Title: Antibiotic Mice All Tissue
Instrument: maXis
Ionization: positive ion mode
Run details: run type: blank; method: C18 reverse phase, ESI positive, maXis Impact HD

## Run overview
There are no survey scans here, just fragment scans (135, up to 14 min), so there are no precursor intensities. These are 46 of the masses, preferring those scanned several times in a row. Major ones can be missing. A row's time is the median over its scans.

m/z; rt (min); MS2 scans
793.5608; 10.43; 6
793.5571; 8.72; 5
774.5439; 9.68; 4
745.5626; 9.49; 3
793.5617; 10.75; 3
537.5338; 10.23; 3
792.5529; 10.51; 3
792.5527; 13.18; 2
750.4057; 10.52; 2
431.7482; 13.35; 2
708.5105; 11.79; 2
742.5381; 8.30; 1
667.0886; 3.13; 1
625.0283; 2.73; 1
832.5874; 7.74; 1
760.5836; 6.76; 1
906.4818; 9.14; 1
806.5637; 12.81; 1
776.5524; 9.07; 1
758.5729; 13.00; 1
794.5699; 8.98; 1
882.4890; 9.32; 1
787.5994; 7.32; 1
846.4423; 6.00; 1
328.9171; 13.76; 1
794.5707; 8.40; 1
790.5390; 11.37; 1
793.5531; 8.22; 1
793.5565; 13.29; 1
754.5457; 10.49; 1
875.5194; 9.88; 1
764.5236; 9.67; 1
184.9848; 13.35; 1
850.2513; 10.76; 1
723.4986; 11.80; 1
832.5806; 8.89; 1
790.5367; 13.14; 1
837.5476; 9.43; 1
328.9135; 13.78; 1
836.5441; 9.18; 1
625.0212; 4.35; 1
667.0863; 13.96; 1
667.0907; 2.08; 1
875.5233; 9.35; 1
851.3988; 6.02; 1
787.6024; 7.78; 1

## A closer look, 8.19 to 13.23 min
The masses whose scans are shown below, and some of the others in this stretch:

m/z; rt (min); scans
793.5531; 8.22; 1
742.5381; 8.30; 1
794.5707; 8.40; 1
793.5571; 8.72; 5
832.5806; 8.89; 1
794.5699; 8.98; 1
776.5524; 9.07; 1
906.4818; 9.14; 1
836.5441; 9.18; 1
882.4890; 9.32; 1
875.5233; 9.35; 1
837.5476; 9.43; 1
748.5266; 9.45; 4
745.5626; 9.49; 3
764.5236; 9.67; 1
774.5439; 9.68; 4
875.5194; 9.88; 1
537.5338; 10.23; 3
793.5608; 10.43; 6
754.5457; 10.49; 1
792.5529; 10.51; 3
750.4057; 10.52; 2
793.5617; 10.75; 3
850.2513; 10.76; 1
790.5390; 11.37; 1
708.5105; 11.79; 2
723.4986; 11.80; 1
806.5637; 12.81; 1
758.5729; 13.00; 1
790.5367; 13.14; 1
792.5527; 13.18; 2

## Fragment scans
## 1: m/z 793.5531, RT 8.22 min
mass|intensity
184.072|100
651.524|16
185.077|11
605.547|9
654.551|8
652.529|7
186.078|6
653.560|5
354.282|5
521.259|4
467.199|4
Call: Ion formula probably C45H79NO8P+. The selected precursor is its M+1 isotope peak. Estimated probability 0.78.

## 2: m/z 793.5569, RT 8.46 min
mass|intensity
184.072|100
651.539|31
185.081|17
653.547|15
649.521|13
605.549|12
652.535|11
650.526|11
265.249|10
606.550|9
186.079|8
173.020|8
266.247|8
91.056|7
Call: Ion formula probably C45H79NO8P+. The selected precursor is its M+1 isotope peak. Estimated probability 0.78.

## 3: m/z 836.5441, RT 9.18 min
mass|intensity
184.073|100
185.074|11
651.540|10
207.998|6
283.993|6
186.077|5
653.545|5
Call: C46H79NO10P+; most likely C46H78NO10P as [M+H]+. No structure assigned. Estimated probability 0.85. Likely class: Glycerophospholipids.
Peak formulas, by exact mass: 283.993 C10H7NO7P+

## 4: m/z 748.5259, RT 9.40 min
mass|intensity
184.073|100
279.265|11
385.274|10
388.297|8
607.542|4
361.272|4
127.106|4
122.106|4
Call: Ion formula probably C43H75NO7P+. Estimated probability 0.74. Likely class: Glycerophospholipids.
Peak formulas, by exact mass: 607.542 C42H71O2+ (CH4NO5P lost) | 385.274 C25H37O3+ | 361.272 C23H37O3+

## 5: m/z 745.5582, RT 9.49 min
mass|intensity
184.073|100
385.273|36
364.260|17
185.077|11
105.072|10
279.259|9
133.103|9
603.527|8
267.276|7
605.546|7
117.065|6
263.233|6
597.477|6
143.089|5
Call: Ion formula probably C41H79NO8P+.

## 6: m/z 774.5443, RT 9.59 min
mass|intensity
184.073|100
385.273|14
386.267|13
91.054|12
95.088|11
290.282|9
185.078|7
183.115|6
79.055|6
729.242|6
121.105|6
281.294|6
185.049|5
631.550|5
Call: Ion formula probably C45H77NO7P+. Estimated probability 0.61.
Peak formulas, by exact mass: 290.282 C20H36N+ | 183.115 C7H20O3P+ | 91.054 C7H7+ | 79.055 C6H7+

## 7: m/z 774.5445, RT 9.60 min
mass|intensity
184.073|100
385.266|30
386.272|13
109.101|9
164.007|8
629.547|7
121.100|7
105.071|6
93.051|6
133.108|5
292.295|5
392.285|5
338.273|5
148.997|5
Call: Ion formula probably C45H77NO7P+. Estimated probability 0.74. Likely class: Glycerophospholipids.
Peak formulas, by exact mass: 629.547 C41H73O4+ (C4H4NO3P lost) | 121.100 C9H13+ | 109.101 C8H13+

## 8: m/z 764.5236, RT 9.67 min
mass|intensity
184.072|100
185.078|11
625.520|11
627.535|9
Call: Composition C43H75NO8P+; not identified further. Estimated probability 0.99. Likely class: Glycerophospholipids.
Peak formulas, by exact mass: 627.535 C41H71O4+ (C2H4NO4P lost) | 625.520 C41H69O4+ (C2H6NO4P lost)

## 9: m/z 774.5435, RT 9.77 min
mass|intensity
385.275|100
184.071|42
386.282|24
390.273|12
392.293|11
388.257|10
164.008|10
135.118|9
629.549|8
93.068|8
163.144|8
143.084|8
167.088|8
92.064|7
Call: Composition C45H77NO7P+; not identified further. Estimated probability 0.99. Likely class: Glycerophospholipids.
Peak formulas, by exact mass: 629.549 C41H73O4+ (C4H4NO3P lost) | 390.273 C20H41NO4P+ | 388.257 C24H36O4+• | 135.118 C10H15+

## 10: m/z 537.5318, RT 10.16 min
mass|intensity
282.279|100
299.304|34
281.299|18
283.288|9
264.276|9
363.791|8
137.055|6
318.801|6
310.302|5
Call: [M+H]+ of C34H68N2O2; a weak lead is N-[2-(hexadecanoylamino)ethyl]hexadecanamide, CCCCCCCCCCCCCCCC(=O)NCCNC(=O)CCCCCCCCCCCCCCC or something close to it. Estimated probability 0.67. Likely class: Fatty Acyls.
Peak formulas, by exact mass: 299.304 C18H39N2O+ | 282.279 C18H36NO+

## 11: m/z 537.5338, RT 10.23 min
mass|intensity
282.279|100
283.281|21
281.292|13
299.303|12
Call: C34H69N2O2+; most likely C34H68N2O2 as [M+H]+. No structure assigned. This scan alone may not settle the call. Estimated probability 0.93.
Peak formulas, by exact mass: 299.303 C18H39N2O+ | 282.279 C18H36NO+
Ranked candidates for C34H68N2O2 [M+H]+: N-[2-(hexadecanoylamino)ethyl]hexadecanamide, CCCCCCCCCCCCCCCC(=O)NCCNC(=O)CCCCCCCCCCCCCCC 0.45 | other 0.55

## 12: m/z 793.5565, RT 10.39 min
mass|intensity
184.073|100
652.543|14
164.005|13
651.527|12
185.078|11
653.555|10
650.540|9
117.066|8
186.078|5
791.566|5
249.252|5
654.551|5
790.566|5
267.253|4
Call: Ion formula probably C45H79NO8P+. Estimated probability 0.89. Likely class: Glycerophospholipids. The selected precursor is its M+1 isotope peak.

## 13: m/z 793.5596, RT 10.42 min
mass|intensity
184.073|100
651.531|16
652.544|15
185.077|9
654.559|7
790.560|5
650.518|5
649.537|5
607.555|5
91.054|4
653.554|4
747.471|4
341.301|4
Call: Ion formula probably C45H79NO8P+. The selected precursor is its M+1 isotope peak. Estimated probability 0.53.

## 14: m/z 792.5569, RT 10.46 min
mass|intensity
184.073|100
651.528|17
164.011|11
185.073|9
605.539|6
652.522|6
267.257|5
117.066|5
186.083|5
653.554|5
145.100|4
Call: Composition C45H79NO8P+; not identified further. Estimated probability 0.95. Likely class: Glycerophospholipids.
Peak formulas, by exact mass: 164.011 C4H7NO4P+ | 145.100 C11H13+

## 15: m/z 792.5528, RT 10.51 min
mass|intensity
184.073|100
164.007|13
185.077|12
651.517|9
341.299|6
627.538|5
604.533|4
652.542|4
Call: Ion formula probably C45H79NO8P+. Estimated probability 0.85. Likely class: Glycerophospholipids.
Peak formulas, by exact mass: 652.542 C39H75NO4P+ (C6H4O4 lost)

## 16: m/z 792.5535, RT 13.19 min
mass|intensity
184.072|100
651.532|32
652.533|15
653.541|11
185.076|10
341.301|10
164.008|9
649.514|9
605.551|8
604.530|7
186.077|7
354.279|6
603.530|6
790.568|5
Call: Composition C45H79NO8P+; not identified further. Estimated probability 0.97. Likely class: Glycerophospholipids.
Peak formulas, by exact mass: 651.532 C43H71O4+ (C2H8NO4P lost) | 605.551 C39H73O4+ (C6H6NO4P lost) | 604.530 C38H70NO4+ (C7H9O4P lost) | 354.279 C24H36NO+

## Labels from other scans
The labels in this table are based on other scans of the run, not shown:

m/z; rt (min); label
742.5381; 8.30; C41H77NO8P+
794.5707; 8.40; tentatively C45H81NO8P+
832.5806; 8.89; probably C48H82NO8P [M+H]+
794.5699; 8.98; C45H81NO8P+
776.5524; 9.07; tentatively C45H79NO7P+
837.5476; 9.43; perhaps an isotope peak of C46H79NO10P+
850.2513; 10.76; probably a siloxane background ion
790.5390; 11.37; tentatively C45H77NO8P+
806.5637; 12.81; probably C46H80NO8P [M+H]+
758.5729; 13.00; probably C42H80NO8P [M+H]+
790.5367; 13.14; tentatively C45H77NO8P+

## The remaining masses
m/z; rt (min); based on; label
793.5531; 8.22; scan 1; perhaps an isotope peak of C45H79NO8P+
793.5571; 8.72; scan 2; perhaps an isotope peak of C45H79NO8P+
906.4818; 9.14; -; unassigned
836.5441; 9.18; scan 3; probably C46H78NO10P [M+H]+
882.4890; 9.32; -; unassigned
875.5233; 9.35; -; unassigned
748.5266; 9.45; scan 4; tentatively C43H75NO7P+
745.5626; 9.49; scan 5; perhaps an isotope peak of C41H79NO8P+
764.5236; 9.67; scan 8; C43H75NO8P+
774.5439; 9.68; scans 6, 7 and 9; tentatively C45H77NO7P+
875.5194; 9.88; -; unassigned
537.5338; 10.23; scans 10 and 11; tentatively N-[2-(hexadecanoylamino)ethyl]hexadecanamide or an isomer, C34H68N2O2 [M+H]+, usually a lab contaminant
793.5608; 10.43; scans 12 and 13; perhaps an isotope peak of C45H79NO8P+
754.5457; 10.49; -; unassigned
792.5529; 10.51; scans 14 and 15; C45H79NO8P+
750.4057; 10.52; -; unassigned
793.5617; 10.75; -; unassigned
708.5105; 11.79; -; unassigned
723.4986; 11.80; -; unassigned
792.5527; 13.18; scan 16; C45H79NO8P+